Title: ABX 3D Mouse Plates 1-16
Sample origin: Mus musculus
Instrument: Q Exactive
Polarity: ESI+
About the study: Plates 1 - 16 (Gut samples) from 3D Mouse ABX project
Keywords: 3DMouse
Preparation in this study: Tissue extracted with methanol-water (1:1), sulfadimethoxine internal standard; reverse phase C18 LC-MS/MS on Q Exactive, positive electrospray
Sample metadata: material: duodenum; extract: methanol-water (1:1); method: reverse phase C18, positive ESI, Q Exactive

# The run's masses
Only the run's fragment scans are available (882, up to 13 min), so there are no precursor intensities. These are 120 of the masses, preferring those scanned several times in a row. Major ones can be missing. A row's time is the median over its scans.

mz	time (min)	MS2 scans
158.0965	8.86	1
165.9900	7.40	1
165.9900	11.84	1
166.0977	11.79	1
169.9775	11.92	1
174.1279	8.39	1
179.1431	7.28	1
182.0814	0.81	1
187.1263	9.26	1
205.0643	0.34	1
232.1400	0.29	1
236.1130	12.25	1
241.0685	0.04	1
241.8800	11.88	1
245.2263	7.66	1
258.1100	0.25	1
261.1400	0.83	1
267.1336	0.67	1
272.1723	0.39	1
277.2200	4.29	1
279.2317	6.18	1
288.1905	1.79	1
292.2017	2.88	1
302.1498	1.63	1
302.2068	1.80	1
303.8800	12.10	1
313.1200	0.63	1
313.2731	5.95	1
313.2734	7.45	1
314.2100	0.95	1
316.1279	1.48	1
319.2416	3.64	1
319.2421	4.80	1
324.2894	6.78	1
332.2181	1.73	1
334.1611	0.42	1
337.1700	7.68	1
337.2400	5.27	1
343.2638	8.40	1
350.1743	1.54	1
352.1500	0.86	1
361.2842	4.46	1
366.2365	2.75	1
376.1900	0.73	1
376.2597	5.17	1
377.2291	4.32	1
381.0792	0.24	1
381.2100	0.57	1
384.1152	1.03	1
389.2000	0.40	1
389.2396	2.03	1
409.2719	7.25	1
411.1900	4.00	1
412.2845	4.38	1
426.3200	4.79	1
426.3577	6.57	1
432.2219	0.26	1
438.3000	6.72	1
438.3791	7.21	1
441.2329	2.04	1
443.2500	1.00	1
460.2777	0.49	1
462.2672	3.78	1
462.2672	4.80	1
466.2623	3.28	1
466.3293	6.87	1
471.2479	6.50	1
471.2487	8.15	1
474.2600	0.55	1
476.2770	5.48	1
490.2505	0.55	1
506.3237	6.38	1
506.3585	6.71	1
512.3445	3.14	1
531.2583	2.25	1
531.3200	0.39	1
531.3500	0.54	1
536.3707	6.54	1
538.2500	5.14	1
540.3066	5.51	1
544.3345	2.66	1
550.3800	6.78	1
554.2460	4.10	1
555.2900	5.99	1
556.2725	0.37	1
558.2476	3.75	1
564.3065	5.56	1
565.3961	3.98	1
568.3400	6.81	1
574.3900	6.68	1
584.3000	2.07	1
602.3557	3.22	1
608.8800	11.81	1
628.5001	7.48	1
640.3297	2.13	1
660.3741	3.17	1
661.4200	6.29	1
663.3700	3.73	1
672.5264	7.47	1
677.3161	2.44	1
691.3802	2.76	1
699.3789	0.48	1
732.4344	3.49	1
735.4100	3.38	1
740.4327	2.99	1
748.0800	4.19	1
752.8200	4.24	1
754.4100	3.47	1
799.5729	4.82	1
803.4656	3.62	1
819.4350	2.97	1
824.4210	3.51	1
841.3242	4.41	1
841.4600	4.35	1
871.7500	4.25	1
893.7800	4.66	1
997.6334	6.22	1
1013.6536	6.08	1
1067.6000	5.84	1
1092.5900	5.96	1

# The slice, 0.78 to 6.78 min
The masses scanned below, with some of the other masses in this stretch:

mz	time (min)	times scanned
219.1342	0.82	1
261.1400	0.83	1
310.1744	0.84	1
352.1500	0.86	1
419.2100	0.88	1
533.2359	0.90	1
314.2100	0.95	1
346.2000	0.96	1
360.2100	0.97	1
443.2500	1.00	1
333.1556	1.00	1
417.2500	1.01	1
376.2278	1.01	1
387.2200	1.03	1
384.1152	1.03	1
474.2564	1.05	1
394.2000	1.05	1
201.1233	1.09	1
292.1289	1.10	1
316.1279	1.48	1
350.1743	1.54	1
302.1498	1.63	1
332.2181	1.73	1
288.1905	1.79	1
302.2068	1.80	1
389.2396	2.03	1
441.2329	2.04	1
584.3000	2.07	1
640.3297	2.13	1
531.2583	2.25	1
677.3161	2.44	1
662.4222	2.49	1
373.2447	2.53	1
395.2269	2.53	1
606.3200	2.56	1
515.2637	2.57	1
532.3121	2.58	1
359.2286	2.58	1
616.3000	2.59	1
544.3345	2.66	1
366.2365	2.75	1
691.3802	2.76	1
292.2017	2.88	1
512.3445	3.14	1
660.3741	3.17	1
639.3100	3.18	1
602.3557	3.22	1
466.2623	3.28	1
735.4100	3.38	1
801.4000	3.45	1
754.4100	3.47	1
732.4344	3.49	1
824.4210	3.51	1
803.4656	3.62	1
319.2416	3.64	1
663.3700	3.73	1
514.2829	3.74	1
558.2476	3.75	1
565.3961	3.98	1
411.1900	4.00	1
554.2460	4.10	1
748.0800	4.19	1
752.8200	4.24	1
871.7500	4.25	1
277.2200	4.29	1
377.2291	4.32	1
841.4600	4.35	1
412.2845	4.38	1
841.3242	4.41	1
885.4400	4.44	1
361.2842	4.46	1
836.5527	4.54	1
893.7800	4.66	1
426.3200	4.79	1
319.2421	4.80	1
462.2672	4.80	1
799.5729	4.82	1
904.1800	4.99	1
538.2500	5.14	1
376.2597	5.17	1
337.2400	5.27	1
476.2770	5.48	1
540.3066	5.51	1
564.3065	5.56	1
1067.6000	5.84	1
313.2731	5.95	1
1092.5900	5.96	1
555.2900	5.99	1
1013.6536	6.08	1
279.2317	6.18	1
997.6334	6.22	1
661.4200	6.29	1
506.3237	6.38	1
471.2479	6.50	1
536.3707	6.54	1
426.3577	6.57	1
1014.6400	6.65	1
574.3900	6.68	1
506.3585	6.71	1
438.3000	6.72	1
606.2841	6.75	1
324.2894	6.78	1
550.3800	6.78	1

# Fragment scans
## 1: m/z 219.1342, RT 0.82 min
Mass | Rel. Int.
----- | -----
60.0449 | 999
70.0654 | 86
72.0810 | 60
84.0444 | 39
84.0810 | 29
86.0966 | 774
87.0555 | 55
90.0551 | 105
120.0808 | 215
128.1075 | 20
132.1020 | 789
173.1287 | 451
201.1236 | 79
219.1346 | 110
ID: C9H19N2O4+; most likely C9H18N2O4 as [M+H]+. No structure assigned. Confidence 0.98. Likely class: Carboxylic acids and derivatives.
Assigned peaks:
- 60.0449 C2H6NO+
- 70.0654 C4H8N+
- 72.0810 C4H10N+
- 86.0966 C5H12N+
- 87.0555 C3H7N2O+
- 90.0551 C3H8NO2+
- 120.0808 C8H10N+
- 132.1020 C6H14NO2+
- 173.1287 C8H17N2O2+
- 201.1236 C9H17N2O3+
- 219.1346 precursor

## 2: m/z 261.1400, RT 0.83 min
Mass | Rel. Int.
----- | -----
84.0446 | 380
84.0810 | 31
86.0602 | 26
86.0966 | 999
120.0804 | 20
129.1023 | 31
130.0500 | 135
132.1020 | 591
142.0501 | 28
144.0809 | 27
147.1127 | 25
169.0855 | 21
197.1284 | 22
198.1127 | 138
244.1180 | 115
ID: Low-mass fragments fit 132.1020 C6H14NO2+, 86.0966 C5H12N+, 84.0446 C4H6NO+. Possible markers: 86.0966 (leucine or isoleucine immonium), 84.0446 (glutamate or glutamine fragment). No confident formula. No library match.

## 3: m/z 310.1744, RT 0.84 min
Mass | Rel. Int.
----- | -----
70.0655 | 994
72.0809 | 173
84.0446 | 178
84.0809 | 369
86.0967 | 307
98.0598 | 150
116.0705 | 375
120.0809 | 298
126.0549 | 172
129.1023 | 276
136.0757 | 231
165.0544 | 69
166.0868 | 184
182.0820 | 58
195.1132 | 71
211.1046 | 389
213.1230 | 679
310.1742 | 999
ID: Best ion formula, uncertain: C13H25N3NaO4+. This scan alone may not settle the call. Confidence 0.70.
Assigned peaks:
- 70.0655 C4H8N+
- 72.0809 C4H10N+
- 84.0446 C4H6NO+
- 84.0809 C5H10N+
- 86.0967 C5H12N+
- 98.0598 C5H8NO+
- 116.0705 C5H10NO2+
- 120.0809 C8H10N+
- 126.0549 C6H8NO2+
- 136.0757 C8H10NO+
- 165.0544 C9H9O3+
- 166.0868 C9H12NO2+
- 182.0820 C9H12NO3+
- 195.1132 C10H15N2O2+
- 211.1046 C8H16N2NaO3+
- 213.1230 C10H17N2O3+
- 310.1742 precursor

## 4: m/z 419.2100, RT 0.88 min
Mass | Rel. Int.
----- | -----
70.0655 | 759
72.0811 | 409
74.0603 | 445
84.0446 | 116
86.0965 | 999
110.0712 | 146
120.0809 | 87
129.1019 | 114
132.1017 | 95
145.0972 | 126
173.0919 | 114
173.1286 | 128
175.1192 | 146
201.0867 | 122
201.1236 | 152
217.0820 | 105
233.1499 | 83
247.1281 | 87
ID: Low-mass fragments fit 173.1286 C8H17N2O2+, 173.0919 C7H13N2O3+, 145.0972 C6H13N2O2+, 120.0809 C8H10N+, 110.0712 C5H8N3+, 86.0965 C5H12N+, 84.0446 C4H6NO+, 74.0603 C3H8NO+, 72.0811 C4H10N+, 70.0655 C4H8N+. Possible markers: 86.0965 (leucine or isoleucine immonium), 70.0655 (proline immonium). No confident formula. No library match.

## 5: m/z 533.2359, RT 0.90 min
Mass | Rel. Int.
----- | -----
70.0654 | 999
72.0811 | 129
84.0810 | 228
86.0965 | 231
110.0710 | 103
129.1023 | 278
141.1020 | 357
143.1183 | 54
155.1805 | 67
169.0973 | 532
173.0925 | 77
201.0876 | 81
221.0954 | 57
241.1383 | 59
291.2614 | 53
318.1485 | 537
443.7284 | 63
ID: Best ion formula, uncertain: C21H37N6O8S+. This ion alone may not settle the call. Confidence 0.59.
Assigned peaks:
- 70.0654 C4H8N+
- 72.0811 C4H10N+
- 84.0810 C5H10N+
- 86.0965 C5H12N+
- 110.0710 C5H8N3+
- 141.1020 C7H13N2O+
- 143.1183 C7H15N2O+
- 155.1805 C11H23+
- 169.0973 C8H13N2O2+
- 173.0925 C7H13N2O3+
- 318.1485 C13H24N3O4S+

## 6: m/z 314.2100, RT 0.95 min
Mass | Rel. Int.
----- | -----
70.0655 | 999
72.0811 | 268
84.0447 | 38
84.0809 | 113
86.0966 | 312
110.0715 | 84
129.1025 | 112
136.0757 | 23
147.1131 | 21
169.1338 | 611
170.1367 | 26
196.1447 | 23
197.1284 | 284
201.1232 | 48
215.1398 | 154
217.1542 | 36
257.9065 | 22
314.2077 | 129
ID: Low-mass fragments fit 110.0715 C5H8N3+, 86.0966 C5H12N+, 84.0809 C5H10N+, 72.0811 C4H10N+, 70.0655 C4H8N+. Possible markers: 86.0966 (leucine or isoleucine immonium), 70.0655 (proline immonium). No confident formula. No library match.

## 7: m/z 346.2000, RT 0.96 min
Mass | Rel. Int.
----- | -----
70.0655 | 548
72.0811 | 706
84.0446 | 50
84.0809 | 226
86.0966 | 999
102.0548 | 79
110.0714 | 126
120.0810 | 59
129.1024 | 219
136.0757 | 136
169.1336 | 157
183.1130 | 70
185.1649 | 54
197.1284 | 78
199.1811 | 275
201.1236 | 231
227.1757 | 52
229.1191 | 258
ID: Low-mass fragments fit 169.1336 C9H17N2O+, 136.0757 C8H10NO+, 120.0810 C8H10N+, 110.0714 C5H8N3+, 102.0548 C4H8NO2+, 86.0966 C5H12N+, 84.0809 C5H10N+, 84.0446 C4H6NO+, 72.0811 C4H10N+, 70.0655 C4H8N+. Possible markers: 86.0966 (leucine or isoleucine immonium), 84.0809 (lysine or pipecolate immonium), 70.0655 (proline immonium). No confident formula. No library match.

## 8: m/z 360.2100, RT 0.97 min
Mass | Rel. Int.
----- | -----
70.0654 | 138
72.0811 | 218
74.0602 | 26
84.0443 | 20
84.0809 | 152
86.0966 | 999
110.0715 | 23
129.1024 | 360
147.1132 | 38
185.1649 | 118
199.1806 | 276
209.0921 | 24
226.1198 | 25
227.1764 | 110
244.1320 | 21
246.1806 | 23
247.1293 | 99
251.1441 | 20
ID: Low-mass fragments fit 86.0966 C5H12N+, 84.0809 C5H10N+, 72.0811 C4H10N+, 70.0654 C4H8N+. Possible markers: 86.0966 (leucine or isoleucine immonium), 84.0809 (lysine or pipecolate immonium). Tentative formulas, best first: C20H30N3OS+, score 0.23. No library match.

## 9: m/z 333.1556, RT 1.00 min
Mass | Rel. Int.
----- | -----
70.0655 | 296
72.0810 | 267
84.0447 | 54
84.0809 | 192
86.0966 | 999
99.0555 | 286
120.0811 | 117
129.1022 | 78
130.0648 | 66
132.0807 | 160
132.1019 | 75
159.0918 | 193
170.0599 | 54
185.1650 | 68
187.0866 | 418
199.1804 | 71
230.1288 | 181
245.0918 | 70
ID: [M+H]+ of C16H20N4O4; probably CC(N)C(=O)NC(Cc1c[nH]c2ccccc12)C(=O)NCC(=O)O or a near isomer. Confidence 0.73.
Assigned peaks:
- 70.0655 C4H8N+
- 72.0810 C4H10N+
- 84.0447 C4H6NO+
- 84.0809 C5H10N+
- 86.0966 C5H12N+
- 99.0555 C4H7N2O+
- 120.0811 C8H10N+
- 130.0648 C9H8N+
- 132.0807 C9H10N+
- 132.1019 C6H14NO2+
- 159.0918 C10H11N2+
- 170.0599 C11H8NO+
- 187.0866 C11H11N2O+
- 230.1288 C13H16N3O+
- 245.0918 C13H13N2O3+

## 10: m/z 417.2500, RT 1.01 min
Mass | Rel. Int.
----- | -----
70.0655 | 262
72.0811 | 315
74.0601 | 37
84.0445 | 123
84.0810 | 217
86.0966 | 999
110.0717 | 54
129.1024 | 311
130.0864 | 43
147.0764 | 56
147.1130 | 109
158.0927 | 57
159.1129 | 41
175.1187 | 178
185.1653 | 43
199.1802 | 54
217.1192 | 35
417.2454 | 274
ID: Low-mass fragments fit 158.0927 C6H12N3O2+, 147.1130 C6H15N2O2+, 147.0764 C5H11N2O3+, 86.0966 C5H12N+, 84.0810 C5H10N+, 84.0445 C4H6NO+, 72.0811 C4H10N+, 70.0655 C4H8N+. Possible markers: 86.0966 (leucine or isoleucine immonium), 84.0810 (lysine or pipecolate immonium), 70.0655 (proline immonium). Tentative formulas, best first: C22H33N4O4+, score 0.25. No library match.

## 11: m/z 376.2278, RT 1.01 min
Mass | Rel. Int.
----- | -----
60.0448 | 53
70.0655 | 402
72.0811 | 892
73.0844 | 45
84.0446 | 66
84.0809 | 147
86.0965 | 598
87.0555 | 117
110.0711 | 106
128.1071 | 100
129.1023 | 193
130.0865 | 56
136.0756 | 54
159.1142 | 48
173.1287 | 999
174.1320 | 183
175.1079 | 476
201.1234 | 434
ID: C16H31N4O6+; most likely C16H30N4O6 as [M+H]+. No structure assigned. What was isolated is the M+1 isotope of that ion. Confidence 0.71.

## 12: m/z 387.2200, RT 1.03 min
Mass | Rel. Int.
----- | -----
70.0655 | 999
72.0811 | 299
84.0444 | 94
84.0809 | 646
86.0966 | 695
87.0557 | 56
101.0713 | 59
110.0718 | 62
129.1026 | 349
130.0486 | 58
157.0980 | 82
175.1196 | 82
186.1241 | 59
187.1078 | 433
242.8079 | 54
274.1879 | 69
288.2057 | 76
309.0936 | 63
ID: Low-mass fragments fit 101.0713 C4H9N2O+, 87.0557 C3H7N2O+, 86.0966 C5H12N+, 84.0809 C5H10N+, 84.0444 C4H6NO+, 72.0811 C4H10N+, 70.0655 C4H8N+. Possible markers: 86.0966 (leucine or isoleucine immonium), 84.0809 (lysine or pipecolate immonium), 70.0655 (proline immonium). No confident formula. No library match.

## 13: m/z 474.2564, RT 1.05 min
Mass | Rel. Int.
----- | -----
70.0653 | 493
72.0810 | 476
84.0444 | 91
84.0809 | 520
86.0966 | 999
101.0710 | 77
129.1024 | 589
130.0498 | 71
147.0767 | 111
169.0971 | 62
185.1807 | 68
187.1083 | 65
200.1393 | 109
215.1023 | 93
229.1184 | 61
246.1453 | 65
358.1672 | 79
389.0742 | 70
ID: C20H36N5O8+; most likely C20H35N5O8 as [M+H]+. No structure assigned. This scan alone may not settle the call. Confidence 0.70.
Assigned peaks:
- 70.0653 C4H8N+
- 72.0810 C4H10N+
- 84.0444 C4H6NO+
- 84.0809 C5H10N+
- 86.0966 C5H12N+
- 101.0710 C4H9N2O+
- 130.0498 C5H8NO3+
- 147.0767 C5H11N2O3+
- 169.0971 C8H13N2O2+
- 187.1083 C8H15N2O3+
- 200.1393 C9H18N3O2+
- 215.1023 C9H15N2O4+
- 229.1184 C10H17N2O4+
- 246.1453 C10H20N3O4+

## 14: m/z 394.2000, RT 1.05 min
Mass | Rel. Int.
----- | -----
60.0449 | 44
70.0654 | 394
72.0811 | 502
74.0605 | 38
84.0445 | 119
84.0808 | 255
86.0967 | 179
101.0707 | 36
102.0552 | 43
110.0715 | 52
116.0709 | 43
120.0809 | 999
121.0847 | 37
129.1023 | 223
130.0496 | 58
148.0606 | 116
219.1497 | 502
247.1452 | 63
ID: Low-mass fragments fit 148.0606 C5H10NO4+, 130.0496 C5H8NO3+, 120.0809 C8H10N+, 110.0715 C5H8N3+, 86.0967 C5H12N+, 84.0808 C5H10N+, 84.0445 C4H6NO+, 72.0811 C4H10N+, 70.0654 C4H8N+. Possible markers: 120.0809 (phenylalanine immonium), 86.0967 (leucine or isoleucine immonium), 84.0808 (lysine or pipecolate immonium). Tentative formulas, best first: C16H32N3O6S+, score 0.42. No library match.

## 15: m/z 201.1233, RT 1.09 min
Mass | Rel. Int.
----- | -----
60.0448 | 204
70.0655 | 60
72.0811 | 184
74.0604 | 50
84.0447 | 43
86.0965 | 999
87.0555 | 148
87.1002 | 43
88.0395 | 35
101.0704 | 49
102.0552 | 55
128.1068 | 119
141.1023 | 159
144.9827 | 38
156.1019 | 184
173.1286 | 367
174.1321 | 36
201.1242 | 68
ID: C9H17N2O3+; most likely C9H16N2O3 as [M+H]+. No structure assigned. Confidence 0.87. Likely class: Carboxylic acids and derivatives.
Ranked candidates for C9H16N2O3 [M+H]+:
- Cyclo-(Ile-Ser), CCC(C)C1NC(=O)C(CO)NC1=O: 0.29
- CC(C)CC1N=C(O)C(CO)N=C1O: 0.19
- not listed: 0.52
Assigned peaks:
- 60.0448 C2H6NO+
- 70.0655 C4H8N+
- 72.0811 C4H10N+
- 74.0604 C3H8NO+
- 84.0447 C4H6NO+
- 86.0965 C5H12N+
- 87.0555 C3H7N2O+
- 101.0704 C4H9N2O+
- 102.0552 C4H8NO2+
- 128.1068 C7H14NO+
- 141.1023 C7H13N2O+
- 156.1019 C8H14NO2+
- 173.1286 C8H17N2O2+
- 201.1242 precursor

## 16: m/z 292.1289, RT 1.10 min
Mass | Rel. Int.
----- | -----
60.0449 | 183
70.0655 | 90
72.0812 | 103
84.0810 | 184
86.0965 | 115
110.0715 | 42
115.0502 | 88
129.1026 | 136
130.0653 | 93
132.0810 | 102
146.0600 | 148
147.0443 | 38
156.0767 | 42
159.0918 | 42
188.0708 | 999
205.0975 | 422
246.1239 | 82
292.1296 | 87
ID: [M+H]+ of C14H17N3O4; probably NC(CO)C(=O)NC(Cc1c[nH]c2ccccc12)C(=O)O or a near isomer. Confidence 0.73. Likely class: Carboxylic acids and derivatives.
Assigned peaks:
- 60.0449 C2H6NO+
- 70.0655 C4H8N+
- 72.0812 C4H10N+
- 84.0810 C5H10N+
- 86.0965 C5H12N+
- 110.0715 C5H8N3+
- 115.0502 C4H7N2O2+
- 130.0653 C9H8N+
- 132.0810 C9H10N+
- 146.0600 C9H8NO+
- 156.0767 C6H10N3O2+
- 159.0918 C10H11N2+
- 188.0708 C11H10NO2+
- 205.0975 C11H13N2O2+
- 246.1239 C13H16N3O2+
- 292.1296 precursor

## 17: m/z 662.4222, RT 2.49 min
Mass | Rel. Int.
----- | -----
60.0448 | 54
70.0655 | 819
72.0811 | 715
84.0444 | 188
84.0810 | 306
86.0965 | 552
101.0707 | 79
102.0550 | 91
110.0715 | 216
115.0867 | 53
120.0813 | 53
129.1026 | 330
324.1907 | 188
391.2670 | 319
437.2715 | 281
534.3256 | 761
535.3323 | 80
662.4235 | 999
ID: Best ion formula, uncertain: C31H57N7NaO7+. Confidence 0.68.
Assigned peaks:
- 60.0448 C2H6NO+
- 70.0655 C4H8N+
- 72.0811 C4H10N+
- 84.0444 C4H6NO+
- 84.0810 C5H10N+
- 86.0965 C5H12N+
- 101.0707 C4H9N2O+
- 102.0550 C4H8NO2+
- 110.0715 C5H8N3+
- 115.0867 C5H11N2O+
- 120.0813 C8H10N+
- 534.3256 C25H45N5NaO6+
- 662.4235 precursor

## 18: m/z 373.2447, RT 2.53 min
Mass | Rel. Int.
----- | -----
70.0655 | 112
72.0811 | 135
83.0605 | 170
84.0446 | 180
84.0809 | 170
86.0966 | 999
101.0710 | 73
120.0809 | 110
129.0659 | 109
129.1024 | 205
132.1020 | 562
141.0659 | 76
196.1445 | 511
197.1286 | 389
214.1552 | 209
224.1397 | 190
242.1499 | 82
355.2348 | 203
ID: C17H33N4O5+; most likely C17H32N4O5 as [M+H]+. No structure assigned. Confidence 0.98.
Ranked candidates for C17H32N4O5 [M+H]+:
- Gln-Ile-Leu, CCC(C)C(NC(=O)C(N)CCC(N)=O)C(=O)NC(CC(C)C)C(=O)O: 0.08
- Gln-Leu-Ile, CCC(C)C(NC(=O)C(CC(C)C)NC(=O)C(N)CCC(N)=O)C(=O)O: 0.05
- Gln-Leu-Leu, CC(C)CC(NC(=O)C(CC(C)C)NC(=O)C(N)CCC(N)=O)C(=O)O: 0.05
- not listed: 0.82
Assigned peaks:
- 70.0655 C4H8N+
- 72.0811 C4H10N+
- 83.0605 C4H7N2+
- 84.0446 C4H6NO+
- 84.0809 C5H10N+
- 86.0966 C5H12N+
- 101.0710 C4H9N2O+
- 120.0809 C8H10N+
- 129.0659 C5H9N2O2+
- 132.1020 C6H14NO2+
- 141.0659 C6H9N2O2+
- 196.1445 C10H18N3O+
- 197.1286 C10H17N2O2+
- 214.1552 C10H20N3O2+
- 224.1397 C11H18N3O2+
- 242.1499 C11H20N3O3+
- 355.2348 C17H31N4O4+

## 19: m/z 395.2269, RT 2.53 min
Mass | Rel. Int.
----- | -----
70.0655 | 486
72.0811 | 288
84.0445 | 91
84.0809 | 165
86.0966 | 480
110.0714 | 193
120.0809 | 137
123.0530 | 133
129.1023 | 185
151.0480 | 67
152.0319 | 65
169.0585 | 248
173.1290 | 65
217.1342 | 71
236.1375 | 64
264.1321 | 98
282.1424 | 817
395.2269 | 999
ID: Comes out with scan 18, and the two masses fit one molecule, C17H32N4O5, as [M+H]+ there and [M+Na]+ here. So this ion is probably C17H32N4NaO5+.
Assigned peaks:
- 70.0655 C4H8N+
- 72.0811 C4H10N+
- 84.0445 C4H6NO+
- 84.0809 C5H10N+
- 86.0966 C5H12N+
- 110.0714 C5H8N3+
- 120.0809 C8H10N+
- 123.0530 C4H8N2NaO+
- 151.0480 C5H8N2NaO2+
- 152.0319 C5H7NNaO3+
- 169.0585 C5H10N2NaO3+
- 173.1290 C8H17N2O2+
- 217.1342 C13H17N2O+
- 236.1375 C10H19N3NaO2+
- 264.1321 C11H19N3NaO3+
- 282.1424 C11H21N3NaO4+
- 395.2269 precursor

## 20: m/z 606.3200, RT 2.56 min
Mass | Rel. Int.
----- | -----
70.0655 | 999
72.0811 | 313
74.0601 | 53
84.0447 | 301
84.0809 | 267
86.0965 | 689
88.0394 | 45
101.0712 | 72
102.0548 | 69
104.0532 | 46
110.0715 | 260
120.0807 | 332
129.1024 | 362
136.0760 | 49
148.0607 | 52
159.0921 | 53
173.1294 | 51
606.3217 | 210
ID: Low-mass fragments fit 159.0921 C10H11N2+, 148.0607 C5H10NO4+, 120.0807 C8H10N+, 110.0715 C5H8N3+, 102.0548 C4H8NO2+, 101.0712 C4H9N2O+, 86.0965 C5H12N+, 84.0809 C5H10N+, 84.0447 C4H6NO+, 74.0601 C3H8NO+, 72.0811 C4H10N+, 70.0655 C4H8N+. Possible markers: 120.0807 (phenylalanine immonium), 110.0715 (histidine immonium), 86.0965 (leucine or isoleucine immonium). Tentative formulas, best first: C31H48N3O7S+, score 0.16. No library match.

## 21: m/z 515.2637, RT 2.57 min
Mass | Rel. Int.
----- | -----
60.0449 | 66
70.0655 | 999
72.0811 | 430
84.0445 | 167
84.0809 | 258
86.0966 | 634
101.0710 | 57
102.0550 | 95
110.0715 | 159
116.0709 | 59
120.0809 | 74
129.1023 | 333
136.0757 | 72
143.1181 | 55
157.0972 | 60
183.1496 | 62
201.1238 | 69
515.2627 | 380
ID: C28H36N4NaO4+; most likely C28H36N4O4 as [M+Na]+. No structure assigned. This ion alone may not settle the call. Confidence 0.77.
Assigned peaks:
- 60.0449 C2H6NO+
- 70.0655 C4H8N+
- 72.0811 C4H10N+
- 84.0445 C4H6NO+
- 84.0809 C5H10N+
- 86.0966 C5H12N+
- 101.0710 C4H9N2O+
- 102.0550 C4H8NO2+
- 110.0715 C5H8N3+
- 116.0709 C5H10NO2+
- 120.0809 C8H10N+
- 136.0757 C8H10NO+
- 143.1181 C7H15N2O+
- 157.0972 C7H13N2O2+
- 183.1496 C10H19N2O+
- 201.1238 C9H17N2O3+
- 515.2627 precursor

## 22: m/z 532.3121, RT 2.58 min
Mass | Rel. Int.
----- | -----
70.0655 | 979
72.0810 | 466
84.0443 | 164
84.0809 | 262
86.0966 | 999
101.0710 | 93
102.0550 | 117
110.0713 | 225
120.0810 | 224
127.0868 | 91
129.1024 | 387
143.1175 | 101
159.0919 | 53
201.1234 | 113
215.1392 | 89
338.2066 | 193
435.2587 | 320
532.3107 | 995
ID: C25H43N5NaO6+; most likely C25H43N5O6 as [M+Na]+. No structure assigned. Confidence 0.74.
Assigned peaks:
- 70.0655 C4H8N+
- 72.0810 C4H10N+
- 84.0443 C4H6NO+
- 84.0809 C5H10N+
- 86.0966 C5H12N+
- 101.0710 C4H9N2O+
- 102.0550 C4H8NO2+
- 110.0713 C5H8N3+
- 120.0810 C8H10N+
- 127.0868 C6H11N2O+
- 143.1175 C7H15N2O+
- 159.0919 C10H11N2+
- 201.1234 C9H17N2O3+
- 215.1392 C10H19N2O3+
- 532.3107 precursor

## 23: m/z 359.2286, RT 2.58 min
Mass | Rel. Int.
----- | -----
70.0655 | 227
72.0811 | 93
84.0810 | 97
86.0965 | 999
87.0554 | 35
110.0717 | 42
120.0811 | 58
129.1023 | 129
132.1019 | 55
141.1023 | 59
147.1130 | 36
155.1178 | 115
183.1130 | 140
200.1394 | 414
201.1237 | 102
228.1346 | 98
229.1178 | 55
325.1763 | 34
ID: Tentatively Asn-Leu-Ile, CCC(C)C(NC(=O)C(CC(C)C)NC(=O)C(N)CC(N)=O)C(=O)O or a related isomer (C16H30N4O5, [M+H]+). Confidence 0.52.
Assigned peaks:
- 70.0655 C4H8N+
- 72.0811 C4H10N+
- 84.0810 C5H10N+
- 86.0965 C5H12N+
- 110.0717 C5H8N3+
- 120.0811 C8H10N+
- 132.1019 C6H14NO2+
- 141.1023 C7H13N2O+
- 155.1178 C8H15N2O+
- 183.1130 C9H15N2O2+
- 200.1394 C9H18N3O2+
- 201.1237 C9H17N2O3+
- 228.1346 C10H18N3O3+
- 229.1178 C10H17N2O4+

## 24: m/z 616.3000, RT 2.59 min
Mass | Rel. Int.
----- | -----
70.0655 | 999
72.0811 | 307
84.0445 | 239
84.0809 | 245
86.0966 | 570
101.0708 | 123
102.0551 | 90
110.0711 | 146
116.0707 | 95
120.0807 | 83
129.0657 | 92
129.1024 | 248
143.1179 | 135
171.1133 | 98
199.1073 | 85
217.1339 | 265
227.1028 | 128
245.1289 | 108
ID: Low-mass fragments fit 171.1133 C8H15N2O2+, 143.1179 C7H15N2O+, 129.0657 C5H9N2O2+, 120.0807 C8H10N+, 116.0707 C5H10NO2+, 110.0711 C5H8N3+, 102.0551 C4H8NO2+, 101.0708 C4H9N2O+, 86.0966 C5H12N+, 84.0809 C5H10N+, 84.0445 C4H6NO+, 72.0811 C4H10N+, 70.0655 C4H8N+. Possible markers: 86.0966 (leucine or isoleucine immonium), 84.0809 (lysine or pipecolate immonium), 84.0445 (glutamate or glutamine fragment). No confident formula. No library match.

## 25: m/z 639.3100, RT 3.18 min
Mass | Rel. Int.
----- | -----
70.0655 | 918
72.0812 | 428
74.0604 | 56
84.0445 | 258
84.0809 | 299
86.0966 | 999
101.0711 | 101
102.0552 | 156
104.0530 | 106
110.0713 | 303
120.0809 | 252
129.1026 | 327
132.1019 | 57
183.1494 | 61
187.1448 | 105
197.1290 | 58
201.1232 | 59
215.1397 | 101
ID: Low-mass fragments fit 132.1019 C6H14NO2+, 120.0809 C8H10N+, 110.0713 C5H8N3+, 102.0552 C4H8NO2+, 101.0711 C4H9N2O+, 86.0966 C5H12N+, 84.0809 C5H10N+, 84.0445 C4H6NO+, 74.0604 C3H8NO+, 72.0812 C4H10N+, 70.0655 C4H8N+. Possible markers: 120.0809 (phenylalanine immonium), 110.0713 (histidine immonium), 86.0966 (leucine or isoleucine immonium). No confident formula. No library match.

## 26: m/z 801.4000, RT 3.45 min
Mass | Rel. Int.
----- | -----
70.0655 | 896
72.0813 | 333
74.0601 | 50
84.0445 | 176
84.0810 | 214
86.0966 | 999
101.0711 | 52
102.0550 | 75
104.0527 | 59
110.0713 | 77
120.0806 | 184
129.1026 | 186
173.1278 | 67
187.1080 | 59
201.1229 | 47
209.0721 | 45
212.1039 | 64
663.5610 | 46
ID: Low-mass fragments fit 120.0806 C8H10N+, 110.0713 C5H8N3+, 102.0550 C4H8NO2+, 101.0711 C4H9N2O+, 86.0966 C5H12N+, 84.0810 C5H10N+, 84.0445 C4H6NO+, 74.0601 C3H8NO+, 72.0813 C4H10N+, 70.0655 C4H8N+. Possible markers: 120.0806 (phenylalanine immonium), 86.0966 (leucine or isoleucine immonium), 84.0810 (lysine or pipecolate immonium). No confident formula. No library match.

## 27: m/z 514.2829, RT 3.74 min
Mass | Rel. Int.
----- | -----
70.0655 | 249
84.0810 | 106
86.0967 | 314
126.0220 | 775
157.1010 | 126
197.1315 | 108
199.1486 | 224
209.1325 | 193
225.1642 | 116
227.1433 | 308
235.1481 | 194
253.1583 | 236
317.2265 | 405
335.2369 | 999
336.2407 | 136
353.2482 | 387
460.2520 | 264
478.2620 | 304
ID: Tentatively 7-oxo-taurodeoxycholate, CC(CCC(=O)NCCS(=O)(=O)O)C1CCC2C3C(=O)CC4CC(O)CCC4(C)C3CC(O)C12C (C26H43NO7S, [M+H]+). Confidence 0.54. Likely class: Steroids and steroid derivatives.
Ranked candidates for C26H43NO7S [M+H]+:
- 7-oxo-taurodeoxycholate, CC(CCC(=O)NCCS(=O)(=O)O)C1CCC2C3C(=O)CC4CC(O)CCC4(C)C3CC(O)C12C: 0.54
- not listed: 0.46
Assigned peaks:
- 70.0655 C4H8N+
- 84.0810 C5H10N+
- 86.0967 C5H12N+
- 126.0220 C2H8NO3S+
- 157.1010 C12H13+
- 199.1486 C15H19+
- 209.1325 C16H17+
- 225.1642 C17H21+
- 227.1433 C16H19O+
- 235.1481 C18H19+
- 253.1583 C18H21O+
- 317.2265 C24H29+
- 335.2369 C24H31O+
- 353.2482 C24H33O2+
- 460.2520 C26H38NO4S+
- 478.2620 C26H40NO5S+

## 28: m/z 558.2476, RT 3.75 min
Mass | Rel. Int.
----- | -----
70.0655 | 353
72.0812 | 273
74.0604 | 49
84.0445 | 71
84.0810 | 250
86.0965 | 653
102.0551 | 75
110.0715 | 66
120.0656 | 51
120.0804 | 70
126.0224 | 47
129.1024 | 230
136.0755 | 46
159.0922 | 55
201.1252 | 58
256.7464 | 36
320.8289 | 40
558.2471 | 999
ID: Elutes with scan 27, and the two masses fit one molecule, C26H43NO7S, as [M+H]+ there and [M+2Na-H]+ here. Without that clue: Low-mass fragments fit 159.0922 C10H11N2+, 120.0804 C8H10N+, 120.0656 C4H10NO3+, 110.0715 C5H8N3+, 102.0551 C4H8NO2+, 86.0965 C5H12N+, 84.0810 C5H10N+, 84.0445 C4H6NO+, 74.0604 C3H8NO+, 72.0812 C4H10N+, 70.0655 C4H8N+. Possible markers: 86.0965 (leucine or isoleucine immonium), 84.0810 (lysine or pipecolate immonium), 70.0655 (proline immonium). No confident formula. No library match.

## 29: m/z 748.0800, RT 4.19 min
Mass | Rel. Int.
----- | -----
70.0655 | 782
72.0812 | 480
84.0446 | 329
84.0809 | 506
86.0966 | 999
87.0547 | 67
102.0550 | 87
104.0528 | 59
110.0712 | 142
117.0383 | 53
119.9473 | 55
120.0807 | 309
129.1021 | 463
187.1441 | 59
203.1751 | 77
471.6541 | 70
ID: Low-mass fragments fit 120.0807 C8H10N+, 110.0712 C5H8N3+, 102.0550 C4H8NO2+, 87.0547 C3H7N2O+, 86.0966 C5H12N+, 84.0809 C5H10N+, 84.0446 C4H6NO+, 72.0812 C4H10N+, 70.0655 C4H8N+. Possible markers: 120.0807 (phenylalanine immonium), 86.0966 (leucine or isoleucine immonium), 84.0809 (lysine or pipecolate immonium). No confident formula. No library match.

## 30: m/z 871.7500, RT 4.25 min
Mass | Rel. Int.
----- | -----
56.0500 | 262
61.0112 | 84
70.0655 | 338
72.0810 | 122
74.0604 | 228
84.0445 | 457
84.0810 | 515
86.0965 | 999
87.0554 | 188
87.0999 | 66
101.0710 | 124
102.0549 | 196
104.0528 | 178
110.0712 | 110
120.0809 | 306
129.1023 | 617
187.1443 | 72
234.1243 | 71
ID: Low-mass fragments fit 120.0809 C8H10N+, 110.0712 C5H8N3+, 102.0549 C4H8NO2+, 101.0710 C4H9N2O+, 87.0554 C3H7N2O+, 86.0965 C5H12N+, 84.0810 C5H10N+, 84.0445 C4H6NO+, 74.0604 C3H8NO+, 72.0810 C4H10N+, 70.0655 C4H8N+, 56.0500 C3H6N+. Possible markers: 120.0809 (phenylalanine immonium), 86.0965 (leucine or isoleucine immonium), 84.0810 (lysine or pipecolate immonium). No confident formula. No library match.

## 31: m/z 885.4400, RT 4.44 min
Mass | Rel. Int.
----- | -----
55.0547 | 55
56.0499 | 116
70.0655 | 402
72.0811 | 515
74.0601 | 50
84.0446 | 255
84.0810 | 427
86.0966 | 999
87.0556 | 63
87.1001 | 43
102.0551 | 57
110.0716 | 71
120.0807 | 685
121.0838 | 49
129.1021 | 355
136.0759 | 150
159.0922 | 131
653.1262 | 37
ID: Low-mass fragments fit 159.0922 C10H11N2+, 136.0759 C8H10NO+, 120.0807 C8H10N+, 102.0551 C4H8NO2+, 87.0556 C3H7N2O+, 86.0966 C5H12N+, 84.0810 C5H10N+, 84.0446 C4H6NO+, 74.0601 C3H8NO+, 72.0811 C4H10N+, 70.0655 C4H8N+, 56.0499 C3H6N+, 55.0547 C4H7+. Possible markers: 136.0759 (tyrosine immonium), 120.0807 (phenylalanine immonium), 86.0966 (leucine or isoleucine immonium). No confident formula. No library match.

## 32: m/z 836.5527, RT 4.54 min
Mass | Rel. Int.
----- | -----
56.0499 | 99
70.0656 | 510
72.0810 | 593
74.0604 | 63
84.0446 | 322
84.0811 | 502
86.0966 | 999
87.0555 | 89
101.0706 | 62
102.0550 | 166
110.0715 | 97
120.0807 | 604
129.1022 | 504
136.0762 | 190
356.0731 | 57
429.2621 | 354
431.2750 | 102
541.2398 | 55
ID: Low-mass fragments fit 136.0762 C8H10NO+, 120.0807 C8H10N+, 110.0715 C5H8N3+, 102.0550 C4H8NO2+, 101.0706 C4H9N2O+, 87.0555 C3H7N2O+, 86.0966 C5H12N+, 84.0811 C5H10N+, 84.0446 C4H6NO+, 74.0604 C3H8NO+, 72.0810 C4H10N+, 70.0656 C4H8N+, 56.0499 C3H6N+. Possible markers: 136.0762 (tyrosine immonium), 120.0807 (phenylalanine immonium), 86.0966 (leucine or isoleucine immonium). No confident formula. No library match.

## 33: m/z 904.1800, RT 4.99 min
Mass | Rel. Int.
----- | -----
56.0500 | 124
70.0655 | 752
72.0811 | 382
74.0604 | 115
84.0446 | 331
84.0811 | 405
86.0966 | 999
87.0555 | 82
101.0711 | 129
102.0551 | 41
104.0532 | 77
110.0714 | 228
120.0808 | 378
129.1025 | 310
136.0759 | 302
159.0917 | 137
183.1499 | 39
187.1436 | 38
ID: Low-mass fragments fit 159.0917 C10H11N2+, 136.0759 C8H10NO+, 120.0808 C8H10N+, 110.0714 C5H8N3+, 101.0711 C4H9N2O+, 87.0555 C3H7N2O+, 86.0966 C5H12N+, 84.0811 C5H10N+, 84.0446 C4H6NO+, 74.0604 C3H8NO+, 72.0811 C4H10N+, 70.0655 C4H8N+, 56.0500 C3H6N+. Possible markers: 136.0759 (tyrosine immonium), 120.0808 (phenylalanine immonium), 110.0714 (histidine immonium). No confident formula. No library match.

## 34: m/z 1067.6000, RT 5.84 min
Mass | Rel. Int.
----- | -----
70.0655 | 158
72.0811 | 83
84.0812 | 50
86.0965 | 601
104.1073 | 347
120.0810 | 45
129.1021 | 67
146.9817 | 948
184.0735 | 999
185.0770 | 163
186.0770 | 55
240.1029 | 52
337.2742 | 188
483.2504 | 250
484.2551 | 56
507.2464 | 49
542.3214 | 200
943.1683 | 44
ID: Low-mass fragments fit 104.1073 C5H14NO+, 86.0965 C5H12N+, 72.0811 C4H10N+, 70.0655 C4H8N+. Possible markers: 104.1073 (choline), 70.0655 (proline immonium). No confident formula. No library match.

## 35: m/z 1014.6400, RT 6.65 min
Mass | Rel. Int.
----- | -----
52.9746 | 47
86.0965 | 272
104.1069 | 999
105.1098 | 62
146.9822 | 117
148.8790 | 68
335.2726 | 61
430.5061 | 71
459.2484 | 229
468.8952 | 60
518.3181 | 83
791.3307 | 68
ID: Low-mass fragments fit 104.1069 C5H14NO+, 86.0965 C5H12N+. Possible markers: 104.1069 (choline), 86.0965 (leucine or isoleucine immonium). No confident formula. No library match.

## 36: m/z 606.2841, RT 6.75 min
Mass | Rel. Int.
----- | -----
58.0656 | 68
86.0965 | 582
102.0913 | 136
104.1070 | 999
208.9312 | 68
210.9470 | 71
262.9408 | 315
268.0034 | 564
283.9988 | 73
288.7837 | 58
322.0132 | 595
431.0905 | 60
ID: Low-mass fragments fit 104.1070 C5H14NO+, 102.0913 C5H12NO+, 86.0965 C5H12N+, 58.0656 C3H8N+. Possible markers: 104.1070 (choline), 86.0965 (leucine or isoleucine immonium). No confident formula. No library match.

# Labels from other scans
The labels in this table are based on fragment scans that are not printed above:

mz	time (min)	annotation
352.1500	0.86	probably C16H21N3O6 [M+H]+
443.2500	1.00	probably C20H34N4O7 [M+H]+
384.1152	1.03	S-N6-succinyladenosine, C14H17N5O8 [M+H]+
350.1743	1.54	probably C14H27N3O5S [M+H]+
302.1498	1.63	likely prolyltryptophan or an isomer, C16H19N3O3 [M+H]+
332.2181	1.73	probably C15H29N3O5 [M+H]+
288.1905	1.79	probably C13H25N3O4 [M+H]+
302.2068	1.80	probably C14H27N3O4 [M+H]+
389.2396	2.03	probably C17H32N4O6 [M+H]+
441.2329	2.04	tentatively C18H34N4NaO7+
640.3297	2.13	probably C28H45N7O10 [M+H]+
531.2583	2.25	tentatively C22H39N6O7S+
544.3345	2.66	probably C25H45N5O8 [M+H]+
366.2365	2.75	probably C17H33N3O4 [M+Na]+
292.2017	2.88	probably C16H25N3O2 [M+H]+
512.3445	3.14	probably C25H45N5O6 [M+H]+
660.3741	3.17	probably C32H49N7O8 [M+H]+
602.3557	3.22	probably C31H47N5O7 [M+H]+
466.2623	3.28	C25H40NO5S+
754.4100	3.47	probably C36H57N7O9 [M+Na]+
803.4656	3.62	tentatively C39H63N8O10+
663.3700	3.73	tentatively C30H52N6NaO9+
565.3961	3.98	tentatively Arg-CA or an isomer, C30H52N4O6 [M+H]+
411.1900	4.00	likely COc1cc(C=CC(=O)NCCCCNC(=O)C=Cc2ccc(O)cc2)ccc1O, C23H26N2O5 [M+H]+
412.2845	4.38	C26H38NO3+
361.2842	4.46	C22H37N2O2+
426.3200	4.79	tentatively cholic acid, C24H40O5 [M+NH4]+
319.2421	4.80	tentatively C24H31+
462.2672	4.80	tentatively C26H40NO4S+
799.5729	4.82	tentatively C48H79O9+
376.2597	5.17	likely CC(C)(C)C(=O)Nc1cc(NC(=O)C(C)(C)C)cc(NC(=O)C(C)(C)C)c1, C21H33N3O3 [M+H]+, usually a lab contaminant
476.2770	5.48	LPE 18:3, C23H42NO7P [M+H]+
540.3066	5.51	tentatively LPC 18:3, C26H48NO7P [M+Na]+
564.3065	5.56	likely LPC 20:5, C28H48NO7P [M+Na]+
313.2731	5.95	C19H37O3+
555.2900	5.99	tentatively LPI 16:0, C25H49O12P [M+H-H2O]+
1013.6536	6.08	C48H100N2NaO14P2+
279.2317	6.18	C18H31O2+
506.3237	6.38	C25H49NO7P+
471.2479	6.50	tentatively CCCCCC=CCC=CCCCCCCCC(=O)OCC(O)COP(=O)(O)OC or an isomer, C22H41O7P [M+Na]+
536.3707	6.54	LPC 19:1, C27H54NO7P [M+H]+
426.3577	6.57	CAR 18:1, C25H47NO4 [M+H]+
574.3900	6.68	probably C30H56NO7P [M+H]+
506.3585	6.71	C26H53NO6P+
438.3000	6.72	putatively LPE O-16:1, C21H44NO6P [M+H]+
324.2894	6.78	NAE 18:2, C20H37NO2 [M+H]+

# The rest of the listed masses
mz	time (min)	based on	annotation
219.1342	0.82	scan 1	probably C9H18N2O4 [M+H]+
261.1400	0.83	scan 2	not assigned
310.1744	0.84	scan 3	tentatively C13H25N3NaO4+
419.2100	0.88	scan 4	not assigned
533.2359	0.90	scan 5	tentatively C21H37N6O8S+
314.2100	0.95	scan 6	not assigned
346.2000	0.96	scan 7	not assigned
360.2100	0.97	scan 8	not assigned
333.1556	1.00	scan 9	likely CC(N)C(=O)NC(Cc1c[nH]c2ccccc12)C(=O)NCC(=O)O or an isomer, C16H20N4O4 [M+H]+
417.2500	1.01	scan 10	not assigned
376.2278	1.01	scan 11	perhaps an isotope peak of C16H31N4O6+
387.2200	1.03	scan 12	not assigned
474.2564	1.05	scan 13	probably C20H35N5O8 [M+H]+
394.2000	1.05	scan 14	not assigned
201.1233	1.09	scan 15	probably C9H16N2O3 [M+H]+
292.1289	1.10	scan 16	likely NC(CO)C(=O)NC(Cc1c[nH]c2ccccc12)C(=O)O or an isomer, C14H17N3O4 [M+H]+
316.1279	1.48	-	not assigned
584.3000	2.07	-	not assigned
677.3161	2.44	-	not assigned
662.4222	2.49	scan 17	tentatively C31H57N7NaO7+
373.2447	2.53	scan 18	probably C17H32N4O5 [M+H]+
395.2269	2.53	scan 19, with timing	probably [M+Na]+ of the molecule that gives 373.2447 (C17H32N4O5)
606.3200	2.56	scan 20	not assigned
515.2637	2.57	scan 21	probably C28H36N4O4 [M+Na]+
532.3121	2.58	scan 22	probably C25H43N5O6 [M+Na]+
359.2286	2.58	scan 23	tentatively Asn-Leu-Ile or an isomer, C16H30N4O5 [M+H]+
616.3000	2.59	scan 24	not assigned
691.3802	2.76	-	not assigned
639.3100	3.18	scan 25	not assigned
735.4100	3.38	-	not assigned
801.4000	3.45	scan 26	not assigned
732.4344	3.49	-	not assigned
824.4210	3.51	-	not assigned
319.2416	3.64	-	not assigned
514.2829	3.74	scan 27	tentatively 7-oxo-taurodeoxycholate, C26H43NO7S [M+H]+
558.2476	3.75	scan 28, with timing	probably [M+2Na-H]+ of the molecule that gives 514.2829 (tentatively 7-oxo-taurodeoxycholate)
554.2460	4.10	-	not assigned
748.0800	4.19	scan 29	not assigned
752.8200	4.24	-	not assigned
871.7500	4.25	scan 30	not assigned
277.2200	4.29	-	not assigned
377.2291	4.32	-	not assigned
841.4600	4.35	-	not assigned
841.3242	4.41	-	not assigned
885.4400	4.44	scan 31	not assigned
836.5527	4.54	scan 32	not assigned
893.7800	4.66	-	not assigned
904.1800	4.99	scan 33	not assigned
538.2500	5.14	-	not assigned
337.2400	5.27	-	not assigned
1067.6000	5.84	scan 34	not assigned
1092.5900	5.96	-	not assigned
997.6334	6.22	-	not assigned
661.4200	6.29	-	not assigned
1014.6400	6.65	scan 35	not assigned
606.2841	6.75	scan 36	not assigned
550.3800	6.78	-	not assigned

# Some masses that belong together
- At 2.53 min, 2 masses probably come from one molecule, C17H32N4O5: 373.2447 [M+H]+ and 395.2269 [M+Na]+.
- At 3.74 min, 2 masses probably come from one molecule, tentatively 7-oxo-taurodeoxycholate (C26H43NO7S): 514.2829 [M+H]+ and 558.2476 [M+2Na-H]+.